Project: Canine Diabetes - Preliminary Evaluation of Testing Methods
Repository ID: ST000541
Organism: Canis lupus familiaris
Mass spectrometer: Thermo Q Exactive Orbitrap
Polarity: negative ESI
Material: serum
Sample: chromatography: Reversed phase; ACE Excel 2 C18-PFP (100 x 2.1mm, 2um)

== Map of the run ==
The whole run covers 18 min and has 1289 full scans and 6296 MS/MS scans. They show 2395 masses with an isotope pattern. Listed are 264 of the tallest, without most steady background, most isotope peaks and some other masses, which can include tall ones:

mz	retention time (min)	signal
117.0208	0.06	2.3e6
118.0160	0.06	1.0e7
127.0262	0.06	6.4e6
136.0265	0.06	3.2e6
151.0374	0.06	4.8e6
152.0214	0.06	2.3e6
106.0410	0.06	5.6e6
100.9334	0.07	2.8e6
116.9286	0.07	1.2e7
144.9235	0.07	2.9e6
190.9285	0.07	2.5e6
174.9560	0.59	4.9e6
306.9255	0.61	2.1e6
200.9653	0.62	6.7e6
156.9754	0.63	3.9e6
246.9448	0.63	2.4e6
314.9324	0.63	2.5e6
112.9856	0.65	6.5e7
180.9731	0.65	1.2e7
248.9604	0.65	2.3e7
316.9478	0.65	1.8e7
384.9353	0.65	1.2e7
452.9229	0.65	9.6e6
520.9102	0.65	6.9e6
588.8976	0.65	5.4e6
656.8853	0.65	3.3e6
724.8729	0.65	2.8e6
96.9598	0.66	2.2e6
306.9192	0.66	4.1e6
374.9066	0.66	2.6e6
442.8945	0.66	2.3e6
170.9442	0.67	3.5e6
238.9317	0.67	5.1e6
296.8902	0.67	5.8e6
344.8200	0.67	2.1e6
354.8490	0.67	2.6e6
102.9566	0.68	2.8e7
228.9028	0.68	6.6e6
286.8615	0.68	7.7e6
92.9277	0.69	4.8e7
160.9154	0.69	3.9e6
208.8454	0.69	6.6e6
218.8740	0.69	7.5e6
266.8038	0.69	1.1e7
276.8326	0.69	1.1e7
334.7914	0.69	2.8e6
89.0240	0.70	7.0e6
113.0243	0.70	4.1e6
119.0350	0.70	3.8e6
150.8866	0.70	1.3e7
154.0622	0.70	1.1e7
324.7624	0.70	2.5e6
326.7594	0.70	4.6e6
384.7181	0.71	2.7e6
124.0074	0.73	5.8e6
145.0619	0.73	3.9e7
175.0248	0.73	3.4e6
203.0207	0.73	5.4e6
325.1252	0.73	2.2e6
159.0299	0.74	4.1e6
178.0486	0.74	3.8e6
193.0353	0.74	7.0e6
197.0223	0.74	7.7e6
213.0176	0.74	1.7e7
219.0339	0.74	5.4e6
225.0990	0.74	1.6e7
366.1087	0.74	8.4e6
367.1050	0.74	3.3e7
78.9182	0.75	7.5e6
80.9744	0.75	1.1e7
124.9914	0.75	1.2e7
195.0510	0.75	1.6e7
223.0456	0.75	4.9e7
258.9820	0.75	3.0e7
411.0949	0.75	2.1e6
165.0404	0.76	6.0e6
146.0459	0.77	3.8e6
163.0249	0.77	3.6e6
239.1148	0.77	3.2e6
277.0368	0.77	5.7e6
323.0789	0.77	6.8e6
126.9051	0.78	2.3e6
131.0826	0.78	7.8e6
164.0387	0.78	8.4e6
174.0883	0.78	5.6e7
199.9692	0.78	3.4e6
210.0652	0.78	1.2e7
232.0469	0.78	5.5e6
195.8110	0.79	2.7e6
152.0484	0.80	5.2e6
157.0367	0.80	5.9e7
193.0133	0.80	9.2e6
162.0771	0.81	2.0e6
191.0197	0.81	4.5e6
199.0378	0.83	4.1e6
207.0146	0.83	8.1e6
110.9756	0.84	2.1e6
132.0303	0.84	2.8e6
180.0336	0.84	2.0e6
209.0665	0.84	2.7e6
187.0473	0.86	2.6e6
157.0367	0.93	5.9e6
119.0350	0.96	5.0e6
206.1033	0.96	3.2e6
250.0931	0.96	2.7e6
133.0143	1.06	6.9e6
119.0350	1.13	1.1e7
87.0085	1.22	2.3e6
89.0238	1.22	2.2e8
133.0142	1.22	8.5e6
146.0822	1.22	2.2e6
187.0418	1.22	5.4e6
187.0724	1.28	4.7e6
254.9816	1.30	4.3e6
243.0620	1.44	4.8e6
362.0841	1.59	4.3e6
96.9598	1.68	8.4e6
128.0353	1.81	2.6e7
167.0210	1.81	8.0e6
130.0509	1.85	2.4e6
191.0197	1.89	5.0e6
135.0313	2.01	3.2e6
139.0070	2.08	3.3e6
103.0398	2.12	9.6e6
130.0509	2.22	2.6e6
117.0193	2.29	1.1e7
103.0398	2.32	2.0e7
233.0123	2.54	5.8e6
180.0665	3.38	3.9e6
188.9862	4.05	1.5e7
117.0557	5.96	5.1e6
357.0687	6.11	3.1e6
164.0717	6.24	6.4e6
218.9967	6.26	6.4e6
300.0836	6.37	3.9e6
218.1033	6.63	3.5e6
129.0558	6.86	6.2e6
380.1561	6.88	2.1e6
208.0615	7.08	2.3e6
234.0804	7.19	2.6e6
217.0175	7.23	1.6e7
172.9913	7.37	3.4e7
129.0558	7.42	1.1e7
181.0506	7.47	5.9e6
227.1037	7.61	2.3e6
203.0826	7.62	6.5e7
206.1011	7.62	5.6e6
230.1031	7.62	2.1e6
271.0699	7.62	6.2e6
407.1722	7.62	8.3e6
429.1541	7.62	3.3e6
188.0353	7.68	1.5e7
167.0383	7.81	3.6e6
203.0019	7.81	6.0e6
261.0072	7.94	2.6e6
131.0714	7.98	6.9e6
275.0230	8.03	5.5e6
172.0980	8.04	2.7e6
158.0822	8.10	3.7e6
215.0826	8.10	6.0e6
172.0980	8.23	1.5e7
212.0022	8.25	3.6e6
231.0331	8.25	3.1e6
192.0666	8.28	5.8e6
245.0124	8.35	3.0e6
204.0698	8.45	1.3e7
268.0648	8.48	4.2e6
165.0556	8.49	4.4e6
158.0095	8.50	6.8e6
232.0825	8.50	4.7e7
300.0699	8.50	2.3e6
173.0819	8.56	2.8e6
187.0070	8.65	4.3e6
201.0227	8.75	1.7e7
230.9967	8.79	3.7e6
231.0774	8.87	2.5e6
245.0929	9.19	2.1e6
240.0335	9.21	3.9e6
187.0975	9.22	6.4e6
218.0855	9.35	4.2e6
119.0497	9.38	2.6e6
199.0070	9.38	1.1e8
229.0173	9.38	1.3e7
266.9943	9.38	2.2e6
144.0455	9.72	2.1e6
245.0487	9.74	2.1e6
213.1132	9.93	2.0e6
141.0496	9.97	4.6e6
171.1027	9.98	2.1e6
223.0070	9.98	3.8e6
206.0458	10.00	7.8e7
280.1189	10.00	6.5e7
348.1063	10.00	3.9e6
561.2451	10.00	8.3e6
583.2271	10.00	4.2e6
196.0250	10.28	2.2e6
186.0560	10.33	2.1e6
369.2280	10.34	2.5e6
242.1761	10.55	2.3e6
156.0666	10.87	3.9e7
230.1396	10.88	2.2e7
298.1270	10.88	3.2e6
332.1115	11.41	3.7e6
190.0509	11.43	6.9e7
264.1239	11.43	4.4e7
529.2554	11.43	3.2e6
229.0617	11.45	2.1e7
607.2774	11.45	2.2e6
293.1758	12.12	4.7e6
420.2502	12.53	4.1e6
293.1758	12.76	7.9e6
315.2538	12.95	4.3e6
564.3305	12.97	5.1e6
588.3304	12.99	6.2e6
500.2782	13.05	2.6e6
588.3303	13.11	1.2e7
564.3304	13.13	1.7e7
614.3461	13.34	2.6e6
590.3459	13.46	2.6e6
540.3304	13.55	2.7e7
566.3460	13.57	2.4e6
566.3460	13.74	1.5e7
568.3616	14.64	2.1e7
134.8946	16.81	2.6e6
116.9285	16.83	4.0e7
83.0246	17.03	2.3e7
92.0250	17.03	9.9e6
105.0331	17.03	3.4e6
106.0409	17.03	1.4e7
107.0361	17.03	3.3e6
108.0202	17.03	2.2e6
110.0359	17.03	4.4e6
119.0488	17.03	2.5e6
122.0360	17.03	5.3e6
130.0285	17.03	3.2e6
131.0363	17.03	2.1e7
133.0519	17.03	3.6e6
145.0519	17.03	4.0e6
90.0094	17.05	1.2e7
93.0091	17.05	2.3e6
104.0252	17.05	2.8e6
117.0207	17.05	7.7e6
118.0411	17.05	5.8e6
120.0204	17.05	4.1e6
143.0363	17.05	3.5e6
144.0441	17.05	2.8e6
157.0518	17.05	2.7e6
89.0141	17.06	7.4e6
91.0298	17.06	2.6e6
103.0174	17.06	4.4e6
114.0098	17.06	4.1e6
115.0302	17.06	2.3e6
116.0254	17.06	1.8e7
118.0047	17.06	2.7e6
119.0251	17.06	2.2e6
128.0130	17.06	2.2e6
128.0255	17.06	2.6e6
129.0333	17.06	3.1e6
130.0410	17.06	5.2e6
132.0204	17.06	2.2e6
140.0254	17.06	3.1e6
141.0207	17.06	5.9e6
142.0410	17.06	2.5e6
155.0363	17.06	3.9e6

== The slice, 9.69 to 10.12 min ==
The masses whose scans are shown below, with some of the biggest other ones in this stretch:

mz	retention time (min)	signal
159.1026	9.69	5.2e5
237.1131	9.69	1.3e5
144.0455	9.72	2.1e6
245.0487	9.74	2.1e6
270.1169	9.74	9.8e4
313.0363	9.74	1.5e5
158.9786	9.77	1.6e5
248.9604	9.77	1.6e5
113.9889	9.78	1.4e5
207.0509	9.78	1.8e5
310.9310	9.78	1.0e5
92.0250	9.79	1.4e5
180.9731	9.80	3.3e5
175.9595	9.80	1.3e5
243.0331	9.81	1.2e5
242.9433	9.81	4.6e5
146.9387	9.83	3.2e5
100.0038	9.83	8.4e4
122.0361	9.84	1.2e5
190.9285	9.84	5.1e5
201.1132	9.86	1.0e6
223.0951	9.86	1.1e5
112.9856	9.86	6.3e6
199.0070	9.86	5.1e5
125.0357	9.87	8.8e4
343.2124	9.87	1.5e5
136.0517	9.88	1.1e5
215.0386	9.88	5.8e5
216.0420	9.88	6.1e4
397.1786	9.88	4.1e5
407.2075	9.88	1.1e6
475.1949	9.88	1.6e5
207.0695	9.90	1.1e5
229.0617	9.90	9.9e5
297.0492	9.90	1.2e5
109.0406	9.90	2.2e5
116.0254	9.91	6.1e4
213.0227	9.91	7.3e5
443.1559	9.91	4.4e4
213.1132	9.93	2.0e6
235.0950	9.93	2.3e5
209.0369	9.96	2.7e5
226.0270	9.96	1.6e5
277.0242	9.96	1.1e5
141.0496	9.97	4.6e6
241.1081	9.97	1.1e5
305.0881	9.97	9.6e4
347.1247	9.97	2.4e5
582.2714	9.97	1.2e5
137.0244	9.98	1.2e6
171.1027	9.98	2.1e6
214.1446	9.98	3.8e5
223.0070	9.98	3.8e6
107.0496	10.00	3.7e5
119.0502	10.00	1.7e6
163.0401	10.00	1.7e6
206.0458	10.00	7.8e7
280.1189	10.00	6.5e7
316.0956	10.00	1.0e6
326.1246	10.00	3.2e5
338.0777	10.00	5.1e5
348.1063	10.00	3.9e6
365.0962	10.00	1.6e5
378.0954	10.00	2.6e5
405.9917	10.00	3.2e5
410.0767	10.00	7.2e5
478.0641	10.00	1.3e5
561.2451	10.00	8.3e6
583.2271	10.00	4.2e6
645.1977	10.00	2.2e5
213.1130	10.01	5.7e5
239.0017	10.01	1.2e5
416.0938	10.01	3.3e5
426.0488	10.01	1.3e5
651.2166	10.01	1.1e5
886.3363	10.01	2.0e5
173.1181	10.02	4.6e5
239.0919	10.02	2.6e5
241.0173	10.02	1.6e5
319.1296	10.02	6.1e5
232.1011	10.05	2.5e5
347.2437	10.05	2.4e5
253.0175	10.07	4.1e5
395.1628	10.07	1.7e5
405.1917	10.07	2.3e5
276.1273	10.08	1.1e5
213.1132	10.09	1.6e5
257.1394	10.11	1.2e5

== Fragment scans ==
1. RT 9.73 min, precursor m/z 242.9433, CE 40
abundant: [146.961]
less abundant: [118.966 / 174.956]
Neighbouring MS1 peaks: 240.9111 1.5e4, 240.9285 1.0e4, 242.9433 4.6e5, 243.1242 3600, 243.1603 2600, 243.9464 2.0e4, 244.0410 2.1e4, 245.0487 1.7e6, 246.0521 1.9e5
Likely inorganic or metal-containing ion. Confidence 0.80.

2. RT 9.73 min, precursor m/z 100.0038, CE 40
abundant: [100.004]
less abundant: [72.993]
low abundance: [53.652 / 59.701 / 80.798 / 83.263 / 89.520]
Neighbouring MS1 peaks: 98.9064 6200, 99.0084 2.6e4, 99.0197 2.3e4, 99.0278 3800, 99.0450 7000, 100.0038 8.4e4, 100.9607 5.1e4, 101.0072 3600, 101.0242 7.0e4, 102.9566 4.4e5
Composition C3H2NO3-; not identified further. This scan alone may not settle the call. Confidence 0.93.
Assigned peaks:
m/z 72.993 C2HO3- (HCN lost)
m/z 100.004 precursor

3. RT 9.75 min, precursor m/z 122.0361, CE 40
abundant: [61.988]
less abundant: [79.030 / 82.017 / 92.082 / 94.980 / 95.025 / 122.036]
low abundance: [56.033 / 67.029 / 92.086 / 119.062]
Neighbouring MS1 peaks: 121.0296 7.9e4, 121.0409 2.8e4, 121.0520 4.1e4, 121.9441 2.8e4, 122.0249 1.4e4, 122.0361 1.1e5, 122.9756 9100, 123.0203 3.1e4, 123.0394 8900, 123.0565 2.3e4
Best ion formula, uncertain: C5H4N3O-.

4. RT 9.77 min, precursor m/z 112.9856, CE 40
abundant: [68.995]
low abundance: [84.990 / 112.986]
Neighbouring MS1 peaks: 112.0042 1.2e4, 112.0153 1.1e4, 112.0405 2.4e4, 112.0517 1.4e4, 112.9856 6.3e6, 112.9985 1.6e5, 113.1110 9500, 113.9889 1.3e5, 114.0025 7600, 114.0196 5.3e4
Likely Trifluoroacetic acid, O=C(O)C(F)(F)F (C2HF3O2, [M-H]-). Confidence 0.81. Likely class: Carboxylic acids and derivatives.
Candidates for C2HF3O2 [M-H]-, with the chance of each:
Trifluoroacetic acid, O=C(O)C(F)(F)F 81%
other 19%
Assigned peaks:
m/z 68.995 CF3- (CO2 lost)
m/z 112.986 precursor

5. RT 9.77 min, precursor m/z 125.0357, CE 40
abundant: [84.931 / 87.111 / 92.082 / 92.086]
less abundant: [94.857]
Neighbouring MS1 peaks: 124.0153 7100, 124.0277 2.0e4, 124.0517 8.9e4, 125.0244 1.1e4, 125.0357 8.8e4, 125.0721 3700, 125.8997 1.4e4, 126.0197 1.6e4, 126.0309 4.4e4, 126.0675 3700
Best ion formula, uncertain: C5H5N2O2-. Some main peaks are unassigned, so the spectrum may be mixed.

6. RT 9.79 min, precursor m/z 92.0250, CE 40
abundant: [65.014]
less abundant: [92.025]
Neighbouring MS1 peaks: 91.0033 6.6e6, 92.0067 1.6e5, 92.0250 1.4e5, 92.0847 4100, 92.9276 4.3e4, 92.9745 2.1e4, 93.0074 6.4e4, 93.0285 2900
Likely formula C4H3N3 ([M-H]-, ion C4H2N3-). Confidence 0.93. Likely class: Organonitrogen compounds. This scan alone may not settle the call. The spectrum may be mixed.
Candidates for C4H3N3 [M-H]-, with the chance of each:
2-(aminomethylidene)propanedinitrile, N#CC(C#N)=CN 43%
2-aminobut-2-enedinitrile, N#CC=C(N)C#N 4%
1H-pyrazole-4-carbonitrile, N#Cc1cn[nH]c1 3%
other 50%
Assigned peaks:
m/z 65.014 C3HN2- (HCN lost)
m/z 92.025 precursor

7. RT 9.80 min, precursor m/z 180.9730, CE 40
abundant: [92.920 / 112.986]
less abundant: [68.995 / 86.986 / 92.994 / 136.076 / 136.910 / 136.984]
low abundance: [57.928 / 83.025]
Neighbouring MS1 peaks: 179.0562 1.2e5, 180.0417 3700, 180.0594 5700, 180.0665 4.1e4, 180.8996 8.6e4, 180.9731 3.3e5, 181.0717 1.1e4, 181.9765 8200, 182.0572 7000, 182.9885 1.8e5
Composition C3HF3NaO4-; not identified further. This ion alone may not settle the call. Confidence 0.91.
Assigned peaks:
m/z 68.995 CF3-
m/z 86.986 CHFNaO2- (C2F2O2 lost)
m/z 112.986 C2F3O2- (CHNaO2 lost)
m/z 136.984 C2HF3NaO2- (CO2 lost)

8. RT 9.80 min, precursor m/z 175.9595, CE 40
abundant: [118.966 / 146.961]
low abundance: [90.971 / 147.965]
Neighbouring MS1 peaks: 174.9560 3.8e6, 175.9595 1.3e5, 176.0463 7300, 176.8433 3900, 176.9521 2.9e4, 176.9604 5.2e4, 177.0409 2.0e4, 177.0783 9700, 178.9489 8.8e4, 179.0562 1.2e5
Likely inorganic or metal-containing ion. Confidence 0.80.

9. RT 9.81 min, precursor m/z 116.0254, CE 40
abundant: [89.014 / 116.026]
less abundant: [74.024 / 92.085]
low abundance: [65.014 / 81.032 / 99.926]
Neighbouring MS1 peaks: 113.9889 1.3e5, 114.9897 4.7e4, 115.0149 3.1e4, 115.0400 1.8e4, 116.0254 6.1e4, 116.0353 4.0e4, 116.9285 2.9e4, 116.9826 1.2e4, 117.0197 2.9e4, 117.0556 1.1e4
Likely formula C6H3N3 ([M-H]-, ion C6H2N3-).

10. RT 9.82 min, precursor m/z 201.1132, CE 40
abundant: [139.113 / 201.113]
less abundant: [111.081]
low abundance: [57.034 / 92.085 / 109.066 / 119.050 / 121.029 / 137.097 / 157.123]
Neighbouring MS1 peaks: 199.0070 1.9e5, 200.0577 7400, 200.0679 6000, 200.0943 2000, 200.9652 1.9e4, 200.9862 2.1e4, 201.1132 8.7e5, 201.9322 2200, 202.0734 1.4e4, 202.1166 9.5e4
Likely formula C10H18O4 ([M-H]-, ion C10H17O4-). Confidence 0.97. Likely class: Fatty Acyls.
Assigned peaks:
m/z 57.034 C3H5O-
m/z 111.081 C7H11O- (C3H6O3 lost)
m/z 121.029 C7H5O2-
m/z 137.097 C9H13O- (CH2O2 + H2O lost)
m/z 139.113 C9H15O- (CH2O3 lost)
m/z 157.123 C9H17O2- (CO2 lost)
m/z 201.113 precursor

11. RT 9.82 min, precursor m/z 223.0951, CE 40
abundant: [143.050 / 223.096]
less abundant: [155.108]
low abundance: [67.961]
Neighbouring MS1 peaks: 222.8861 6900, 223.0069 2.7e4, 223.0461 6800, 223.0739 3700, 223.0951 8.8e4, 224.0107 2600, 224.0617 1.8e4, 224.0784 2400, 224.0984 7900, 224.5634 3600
Comes out with scan 10, and together they fit one molecule, C10H18O4, as [M-H]- there and [M+Na-2H]- here. That would make the ion C10H16NaO4-.

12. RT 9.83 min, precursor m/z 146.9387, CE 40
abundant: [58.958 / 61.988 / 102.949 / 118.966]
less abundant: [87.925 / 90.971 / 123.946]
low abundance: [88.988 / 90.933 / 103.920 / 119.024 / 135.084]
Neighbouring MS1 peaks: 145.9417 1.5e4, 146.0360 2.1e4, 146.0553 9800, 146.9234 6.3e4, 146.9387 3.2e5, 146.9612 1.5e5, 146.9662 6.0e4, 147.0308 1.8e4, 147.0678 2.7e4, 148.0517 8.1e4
Likely inorganic or metal-containing ion. Confidence 0.80.

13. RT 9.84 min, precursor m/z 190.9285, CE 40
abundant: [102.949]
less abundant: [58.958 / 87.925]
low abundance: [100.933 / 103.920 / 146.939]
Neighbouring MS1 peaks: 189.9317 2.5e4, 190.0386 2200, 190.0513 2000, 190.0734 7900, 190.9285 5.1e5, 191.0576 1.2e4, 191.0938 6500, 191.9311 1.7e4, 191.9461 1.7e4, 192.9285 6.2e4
Likely inorganic or metal-containing ion. Confidence 0.80.

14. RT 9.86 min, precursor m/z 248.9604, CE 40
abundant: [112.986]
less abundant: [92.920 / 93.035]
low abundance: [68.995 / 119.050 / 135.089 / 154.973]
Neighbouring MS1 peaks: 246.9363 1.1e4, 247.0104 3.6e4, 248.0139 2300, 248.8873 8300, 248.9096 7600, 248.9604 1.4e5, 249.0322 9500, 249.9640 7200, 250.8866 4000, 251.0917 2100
Likely inorganic or metal-containing ion. Confidence 0.80.

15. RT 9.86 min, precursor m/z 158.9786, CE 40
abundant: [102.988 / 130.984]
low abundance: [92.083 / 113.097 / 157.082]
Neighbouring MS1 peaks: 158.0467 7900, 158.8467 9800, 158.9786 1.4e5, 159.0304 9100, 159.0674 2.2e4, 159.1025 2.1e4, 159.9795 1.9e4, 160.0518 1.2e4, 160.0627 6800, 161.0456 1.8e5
Neutral losses: CO to 130.984.

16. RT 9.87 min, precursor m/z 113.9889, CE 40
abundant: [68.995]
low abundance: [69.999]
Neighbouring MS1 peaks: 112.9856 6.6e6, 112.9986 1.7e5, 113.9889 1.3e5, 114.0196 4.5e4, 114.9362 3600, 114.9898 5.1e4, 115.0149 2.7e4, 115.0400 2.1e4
Likely Trifluoroacetic acid, O=C(O)C(F)(F)F (C2HF3O2, [M-H]-). Confidence 0.76. Likely class: Carboxylic acids and derivatives. The selected precursor is its M+1 isotope peak.

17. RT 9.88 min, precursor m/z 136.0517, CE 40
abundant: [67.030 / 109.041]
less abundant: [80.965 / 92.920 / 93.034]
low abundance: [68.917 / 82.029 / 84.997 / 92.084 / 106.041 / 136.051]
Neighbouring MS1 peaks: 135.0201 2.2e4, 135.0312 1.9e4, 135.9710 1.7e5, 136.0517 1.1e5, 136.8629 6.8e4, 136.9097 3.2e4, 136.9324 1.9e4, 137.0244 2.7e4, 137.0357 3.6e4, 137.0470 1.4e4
Likely formula C6H7N3O ([M-H]-, ion C6H6N3O-). Confidence 0.75. The spectrum may be mixed.
Assigned peaks:
m/z 67.030 C3H3N2- (C3H3NO lost)
m/z 82.029 C4H4NO- (C2H2N2 lost)
m/z 106.041 C5H4N3- (CH2O lost)
m/z 109.041 C5H5N2O- (HCN lost)
m/z 136.051 precursor

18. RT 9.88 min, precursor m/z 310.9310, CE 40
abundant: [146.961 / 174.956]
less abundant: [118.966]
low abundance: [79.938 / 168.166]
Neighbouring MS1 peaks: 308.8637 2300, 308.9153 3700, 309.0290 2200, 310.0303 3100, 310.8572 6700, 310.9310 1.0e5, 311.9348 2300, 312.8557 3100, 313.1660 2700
Likely inorganic or metal-containing ion. This scan alone may not settle the call. Confidence 0.78.

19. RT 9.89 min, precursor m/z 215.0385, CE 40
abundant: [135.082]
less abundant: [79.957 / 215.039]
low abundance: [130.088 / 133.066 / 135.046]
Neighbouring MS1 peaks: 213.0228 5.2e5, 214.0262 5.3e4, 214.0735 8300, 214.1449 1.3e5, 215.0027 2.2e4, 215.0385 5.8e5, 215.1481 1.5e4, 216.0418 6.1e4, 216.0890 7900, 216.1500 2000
Likely formula C9H12O4S ([M-H]-, ion C9H11O4S-). Confidence 0.99. Likely class: Organic sulfuric acids and derivatives.
Candidates for C9H12O4S [M-H]-, with the chance of each:
4-isopropylphenyl sulfate, CC(C)c1ccc(OS(=O)(=O)O)cc1 13%
CC(C)c1cccc(OS(=O)(=O)O)c1 (in silico) 7%
other 80%
Assigned peaks:
m/z 133.066 C9H9O- (H2O3S lost)
m/z 135.046 C8H7O2- (CH4O2S lost)
m/z 135.082 C9H11O- (SO3 lost)
m/z 215.039 precursor

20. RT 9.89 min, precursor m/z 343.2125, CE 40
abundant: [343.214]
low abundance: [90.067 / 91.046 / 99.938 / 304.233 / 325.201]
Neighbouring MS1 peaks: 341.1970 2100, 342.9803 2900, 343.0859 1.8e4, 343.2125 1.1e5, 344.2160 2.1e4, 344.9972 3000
Best ion formula, uncertain: C18H31O6-.

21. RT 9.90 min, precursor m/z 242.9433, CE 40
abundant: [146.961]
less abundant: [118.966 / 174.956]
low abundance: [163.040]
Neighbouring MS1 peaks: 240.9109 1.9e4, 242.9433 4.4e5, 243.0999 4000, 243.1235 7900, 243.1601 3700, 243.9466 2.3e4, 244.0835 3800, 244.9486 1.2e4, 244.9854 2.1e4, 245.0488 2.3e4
Likely inorganic or metal-containing ion. This scan alone may not settle the call. Confidence 0.78.

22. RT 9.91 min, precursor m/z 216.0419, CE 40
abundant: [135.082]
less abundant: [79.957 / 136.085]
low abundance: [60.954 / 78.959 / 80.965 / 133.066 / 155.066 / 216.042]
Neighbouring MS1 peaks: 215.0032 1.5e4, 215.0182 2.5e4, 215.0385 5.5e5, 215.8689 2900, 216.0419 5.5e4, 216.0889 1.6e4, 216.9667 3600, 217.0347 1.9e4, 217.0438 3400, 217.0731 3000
Likely formula C9H12O4S ([M-H]-, ion C9H11O4S-). Confidence 0.89. Likely class: Organic sulfuric acids and derivatives. The selected precursor is its M+1 isotope peak.

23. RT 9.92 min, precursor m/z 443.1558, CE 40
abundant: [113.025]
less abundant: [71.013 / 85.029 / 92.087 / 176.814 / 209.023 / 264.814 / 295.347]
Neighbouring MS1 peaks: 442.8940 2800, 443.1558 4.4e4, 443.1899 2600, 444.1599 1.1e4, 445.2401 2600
Composition C20H27O11-; not identified further. Confidence 0.92.
Assigned peaks:
m/z 71.013 C3H3O2-
m/z 85.029 C4H5O2-
m/z 113.025 C5H5O3-

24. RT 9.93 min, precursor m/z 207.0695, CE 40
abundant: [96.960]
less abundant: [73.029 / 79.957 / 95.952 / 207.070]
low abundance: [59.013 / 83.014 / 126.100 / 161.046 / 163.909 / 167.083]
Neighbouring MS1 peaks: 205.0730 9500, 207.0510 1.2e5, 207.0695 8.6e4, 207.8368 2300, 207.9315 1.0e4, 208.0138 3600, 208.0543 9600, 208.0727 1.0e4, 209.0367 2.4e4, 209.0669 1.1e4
Likely inorganic or metal-containing ion. Confidence 0.80. The spectrum may be mixed.

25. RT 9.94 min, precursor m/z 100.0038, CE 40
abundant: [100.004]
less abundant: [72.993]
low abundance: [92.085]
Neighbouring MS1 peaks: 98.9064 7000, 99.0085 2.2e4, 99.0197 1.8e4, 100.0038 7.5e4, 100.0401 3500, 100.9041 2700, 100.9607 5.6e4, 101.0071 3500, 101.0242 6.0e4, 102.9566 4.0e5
Likely formula C3H3NO3 ([M-H]-, ion C3H2NO3-). Confidence 0.78.
Candidates for C3H3NO3 [M-H]-, with the chance of each:
4-hydroxy-2H-1,2-oxazol-5-one, O=c1o[nH]cc1O 11%
2-cyano-2-hydroxyacetic acid, N#CC(O)C(=O)O (in silico) 7%
1,3-oxazole-4,5-diol, Oc1ncoc1O 4%
other 78%
Assigned peaks:
m/z 72.993 C2HO3- (HCN lost)
m/z 100.004 precursor

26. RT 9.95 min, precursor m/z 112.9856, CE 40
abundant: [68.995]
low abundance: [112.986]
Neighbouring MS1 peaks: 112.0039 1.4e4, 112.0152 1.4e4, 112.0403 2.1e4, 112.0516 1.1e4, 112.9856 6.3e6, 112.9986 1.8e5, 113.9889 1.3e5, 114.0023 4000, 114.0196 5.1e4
[M-H]- of C2HF3O2; a weak lead is Trifluoroacetic acid, O=C(O)C(F)(F)F or something close to it. Confidence 0.51. Likely class: Carboxylic acids and derivatives.
Candidates for C2HF3O2 [M-H]-, with the chance of each:
Trifluoroacetic acid, O=C(O)C(F)(F)F 48%
other 52%
Assigned peaks:
m/z 68.995 CF3- (CO2 lost)
m/z 112.986 precursor

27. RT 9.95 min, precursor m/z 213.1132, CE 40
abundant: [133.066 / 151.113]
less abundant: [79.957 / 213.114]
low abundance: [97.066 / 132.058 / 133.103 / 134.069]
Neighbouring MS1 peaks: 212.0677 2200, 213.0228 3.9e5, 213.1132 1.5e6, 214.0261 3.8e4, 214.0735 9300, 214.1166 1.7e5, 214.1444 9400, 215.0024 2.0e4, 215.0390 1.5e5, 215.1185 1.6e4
Likely formula C11H18O4 ([M-H]-, ion C11H17O4-). Confidence 0.96. Likely class: Fatty Acyls.
Assigned peaks:
m/z 97.066 C6H9O-
m/z 133.066 C9H9O-
m/z 133.103 C10H13- (CH4O4 lost)
m/z 151.113 C10H15O- (CH2O3 lost)
m/z 213.114 precursor

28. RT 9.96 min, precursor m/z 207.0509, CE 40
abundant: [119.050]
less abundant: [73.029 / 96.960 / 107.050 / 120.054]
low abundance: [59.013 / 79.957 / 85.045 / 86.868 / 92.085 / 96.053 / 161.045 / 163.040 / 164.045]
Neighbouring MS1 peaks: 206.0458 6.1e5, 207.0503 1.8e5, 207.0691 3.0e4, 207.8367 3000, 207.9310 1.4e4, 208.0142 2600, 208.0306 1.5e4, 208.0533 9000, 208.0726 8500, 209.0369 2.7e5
Best ion formula, uncertain: C7H11O7-. Some main peaks are unassigned, so the spectrum may be mixed.

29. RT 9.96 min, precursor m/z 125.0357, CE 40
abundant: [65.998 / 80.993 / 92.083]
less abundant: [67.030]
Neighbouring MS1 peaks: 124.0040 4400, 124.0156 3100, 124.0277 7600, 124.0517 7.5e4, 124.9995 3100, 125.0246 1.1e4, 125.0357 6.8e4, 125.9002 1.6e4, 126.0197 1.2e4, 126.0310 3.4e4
Likely formula C5H6N2O2 ([M-H]-, ion C5H5N2O2-). Some main peaks are unassigned, so the spectrum may be mixed.

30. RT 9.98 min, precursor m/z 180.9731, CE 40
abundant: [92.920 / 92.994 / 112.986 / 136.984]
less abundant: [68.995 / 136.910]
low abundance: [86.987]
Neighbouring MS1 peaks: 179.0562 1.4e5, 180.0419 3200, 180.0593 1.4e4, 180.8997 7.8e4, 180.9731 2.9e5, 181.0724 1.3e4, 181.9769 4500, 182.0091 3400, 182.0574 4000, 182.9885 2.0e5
Best ion formula, uncertain: C3HF3NaO4-. This ion alone may not settle the call. Confidence 0.82.
Assigned peaks:
m/z 68.995 CF3-
m/z 86.987 CHFNaO2- (C2F2O2 lost)
m/z 112.986 C2F3O2- (CHNaO2 lost)
m/z 136.984 C2HF3NaO2- (CO2 lost)

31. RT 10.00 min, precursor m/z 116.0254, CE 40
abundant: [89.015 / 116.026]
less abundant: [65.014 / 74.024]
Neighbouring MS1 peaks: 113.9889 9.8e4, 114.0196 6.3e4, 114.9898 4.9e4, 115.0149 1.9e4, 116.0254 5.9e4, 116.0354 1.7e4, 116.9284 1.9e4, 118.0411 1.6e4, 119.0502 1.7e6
Likely formula C6H3N3 ([M-H]-, ion C6H2N3-). Confidence 0.99.
Candidates for C6H3N3 [M-H]-, with the chance of each:
prop-1-ene-1,1,3-tricarbonitrile, N#CCC=C(C#N)C#N 11%
1H-pyrrole-3,4-dicarbonitrile, N#Cc1c[nH]cc1C#N 4%
1H-pyrrole-2,3-dicarbonitrile, N#Cc1cc[nH]c1C#N 3%
other 82%

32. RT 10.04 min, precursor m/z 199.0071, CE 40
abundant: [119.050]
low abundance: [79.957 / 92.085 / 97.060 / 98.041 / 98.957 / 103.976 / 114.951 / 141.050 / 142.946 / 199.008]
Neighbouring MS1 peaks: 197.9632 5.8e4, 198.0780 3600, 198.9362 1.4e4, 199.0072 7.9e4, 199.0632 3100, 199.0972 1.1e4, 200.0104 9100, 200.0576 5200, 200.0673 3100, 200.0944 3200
Best ion formula, uncertain: C8H7O4S-. This spectrum alone may not be enough to confirm it. Confidence 0.82.
Candidates for C8H8O4S [M-H]-, with the chance of each:
(3-ethenylphenyl)oxidanesulfonic acid, C=Cc1cccc(OS(=O)(=O)O)c1 19%
4-vinylphenol sulfate, C=Cc1ccc(OS(=O)(=O)O)cc1 5%
other 76%
Assigned peaks:
m/z 119.050 C8H7O- (SO3 lost)
m/z 199.008 precursor

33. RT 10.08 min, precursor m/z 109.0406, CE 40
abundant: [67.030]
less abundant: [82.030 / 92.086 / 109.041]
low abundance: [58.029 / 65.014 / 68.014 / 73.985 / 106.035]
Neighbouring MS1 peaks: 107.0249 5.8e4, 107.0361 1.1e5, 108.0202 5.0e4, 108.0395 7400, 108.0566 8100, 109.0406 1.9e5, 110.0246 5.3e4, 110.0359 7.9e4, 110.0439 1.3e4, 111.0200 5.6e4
Likely formula C5H6N2O ([M-H]-, ion C5H5N2O-). Confidence 0.99.
Candidates for C5H6N2O [M-H]-, with the chance of each:
N-[(Z)-2-cyanoethenyl]acetamide, CC(=O)NC=CC#N 43%
N-(1-cyanoethenyl)acetamide, C=C(C#N)NC(C)=O 8%
other 49%
Assigned peaks:
m/z 65.014 C3HN2- (C2H4O lost)
m/z 67.030 C3H3N2- (C2H2O lost)
m/z 68.014 C3H2NO- (C2H3N lost)
m/z 82.030 C4H4NO- (HCN lost)
m/z 109.041 precursor

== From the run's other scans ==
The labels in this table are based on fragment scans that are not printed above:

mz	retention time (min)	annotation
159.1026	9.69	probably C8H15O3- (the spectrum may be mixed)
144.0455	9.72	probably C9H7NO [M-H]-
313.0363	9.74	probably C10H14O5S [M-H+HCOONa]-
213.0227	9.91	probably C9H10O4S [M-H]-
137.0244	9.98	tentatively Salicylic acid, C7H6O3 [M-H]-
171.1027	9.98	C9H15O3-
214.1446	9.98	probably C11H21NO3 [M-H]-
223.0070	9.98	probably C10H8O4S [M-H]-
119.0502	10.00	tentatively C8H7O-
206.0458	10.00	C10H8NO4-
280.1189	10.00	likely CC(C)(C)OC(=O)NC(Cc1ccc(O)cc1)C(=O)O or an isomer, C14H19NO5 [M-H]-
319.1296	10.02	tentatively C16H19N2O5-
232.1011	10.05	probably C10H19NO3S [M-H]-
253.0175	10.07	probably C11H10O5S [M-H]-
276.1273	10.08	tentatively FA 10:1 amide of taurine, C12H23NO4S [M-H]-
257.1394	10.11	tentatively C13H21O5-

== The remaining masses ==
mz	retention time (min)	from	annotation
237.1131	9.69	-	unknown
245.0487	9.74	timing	probably [M-H]- of the molecule that gives 313.0363 (C10H14O5S)
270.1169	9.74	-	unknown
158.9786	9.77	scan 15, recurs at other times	unknown (perhaps background, or a peak's tail)
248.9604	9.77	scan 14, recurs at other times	probably an inorganic or metal-containing ion (perhaps background, or a peak's tail)
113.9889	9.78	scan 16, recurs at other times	perhaps an isotope peak of C2F3O2- (perhaps background, or a peak's tail)
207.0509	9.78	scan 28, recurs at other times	tentatively C7H11O7- (the spectrum may be mixed) (perhaps background, or a peak's tail)
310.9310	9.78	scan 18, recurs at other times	probably an inorganic or metal-containing ion (perhaps background, or a peak's tail)
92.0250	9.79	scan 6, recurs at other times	probably C4H3N3 [M-H]- (the spectrum may be mixed) (perhaps background, or a peak's tail)
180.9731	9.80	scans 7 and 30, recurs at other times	probably C3HF3NaO4- (perhaps background, or a peak's tail)
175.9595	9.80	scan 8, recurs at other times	probably an inorganic or metal-containing ion (perhaps background, or a peak's tail)
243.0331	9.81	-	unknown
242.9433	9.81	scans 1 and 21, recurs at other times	probably an inorganic or metal-containing ion (perhaps background, or a peak's tail)
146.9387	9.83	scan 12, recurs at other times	probably an inorganic or metal-containing ion (perhaps background, or a peak's tail)
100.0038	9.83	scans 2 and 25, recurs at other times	probably C3H3NO3 [M-H]- (perhaps background, or a peak's tail)
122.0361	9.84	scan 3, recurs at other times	tentatively C5H4N3O- (perhaps background, or a peak's tail)
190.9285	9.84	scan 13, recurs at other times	probably an inorganic or metal-containing ion (perhaps background, or a peak's tail)
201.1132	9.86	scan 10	probably C10H18O4 [M-H]-
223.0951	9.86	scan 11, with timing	probably [M+Na-2H]- of the molecule that gives 201.1132 (C10H18O4)
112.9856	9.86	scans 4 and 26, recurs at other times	likely Trifluoroacetic acid, C2HF3O2 [M-H]-, usually a lab contaminant (perhaps background, or a peak's tail)
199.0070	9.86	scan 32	tentatively C8H7O4S-
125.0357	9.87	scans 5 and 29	probably C5H6N2O2 [M-H]- (the spectrum may be mixed)
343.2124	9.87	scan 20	tentatively C18H31O6-
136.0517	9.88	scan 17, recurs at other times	probably C6H7N3O [M-H]- (the spectrum may be mixed) (perhaps background, or a peak's tail)
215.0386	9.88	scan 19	probably C9H12O4S [M-H]-
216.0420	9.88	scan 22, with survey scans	probably an isotope peak of 215.0386
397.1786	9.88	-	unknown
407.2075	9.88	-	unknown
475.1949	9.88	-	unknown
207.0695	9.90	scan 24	probably an inorganic or metal-containing ion
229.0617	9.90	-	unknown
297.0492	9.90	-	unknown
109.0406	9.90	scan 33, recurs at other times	probably C5H6N2O [M-H]- (perhaps background, or a peak's tail)
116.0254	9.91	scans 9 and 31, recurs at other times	probably C6H3N3 [M-H]- (perhaps background, or a peak's tail)
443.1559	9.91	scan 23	C20H27O11-
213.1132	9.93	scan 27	probably C11H18O4 [M-H]-
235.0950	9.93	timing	probably [M+Na-2H]- of the molecule that gives 213.1132 (C11H18O4)
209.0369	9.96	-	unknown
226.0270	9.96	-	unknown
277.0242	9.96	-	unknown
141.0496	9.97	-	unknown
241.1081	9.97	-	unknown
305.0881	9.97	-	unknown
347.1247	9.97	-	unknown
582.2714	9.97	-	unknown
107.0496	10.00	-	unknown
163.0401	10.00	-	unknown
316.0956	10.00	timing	probably [M+Cl]- of the molecule that gives 280.1189 (likely CC(C)(C)OC(=O)NC(Cc1ccc(O)cc1)C(=O)O or an isomer)
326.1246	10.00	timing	probably [M+HCOO]- of the molecule that gives 280.1189 (likely CC(C)(C)OC(=O)NC(Cc1ccc(O)cc1)C(=O)O or an isomer)
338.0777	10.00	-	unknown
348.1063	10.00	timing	probably [M-H+HCOONa]- of the molecule that gives 280.1189 (likely CC(C)(C)OC(=O)NC(Cc1ccc(O)cc1)C(=O)O or an isomer)
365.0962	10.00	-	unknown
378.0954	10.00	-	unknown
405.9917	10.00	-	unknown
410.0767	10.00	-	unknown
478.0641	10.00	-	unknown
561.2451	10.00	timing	probably [2M-H]- of the molecule that gives 280.1189 (likely CC(C)(C)OC(=O)NC(Cc1ccc(O)cc1)C(=O)O or an isomer)
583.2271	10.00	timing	probably [2M+Na-2H]- of the molecule that gives 280.1189 (likely CC(C)(C)OC(=O)NC(Cc1ccc(O)cc1)C(=O)O or an isomer)
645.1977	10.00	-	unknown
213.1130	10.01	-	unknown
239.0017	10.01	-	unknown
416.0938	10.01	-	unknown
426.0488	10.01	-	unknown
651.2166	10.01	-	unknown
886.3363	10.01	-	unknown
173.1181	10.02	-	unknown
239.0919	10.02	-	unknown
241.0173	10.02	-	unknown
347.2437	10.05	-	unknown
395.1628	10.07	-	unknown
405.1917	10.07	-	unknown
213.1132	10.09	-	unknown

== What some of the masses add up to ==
- At 9.74 min, 2 masses probably come from one molecule, C10H14O5S: 313.0363 [M-H+HCOONa]- and 245.0487 [M-H]-.
- At 9.86 min, 2 masses probably come from one molecule, C10H18O4: 201.1132 [M-H]- and 223.0951 [M+Na-2H]-.
- At 9.93 min, 2 masses probably come from one molecule, C11H18O4: 213.1132 [M-H]- and 235.0950 [M+Na-2H]-.
- At 10.00 min, 6 masses probably come from one molecule, likely CC(C)(C)OC(=O)NC(Cc1ccc(O)cc1)C(=O)O or an isomer (C14H19NO5): 280.1189 [M-H]-, 326.1246 [M+HCOO]-, 316.0956 [M+Cl]-, 348.1063 [M-H+HCOONa]-, 561.2451 [2M-H]- and 583.2271 [2M+Na-2H]-.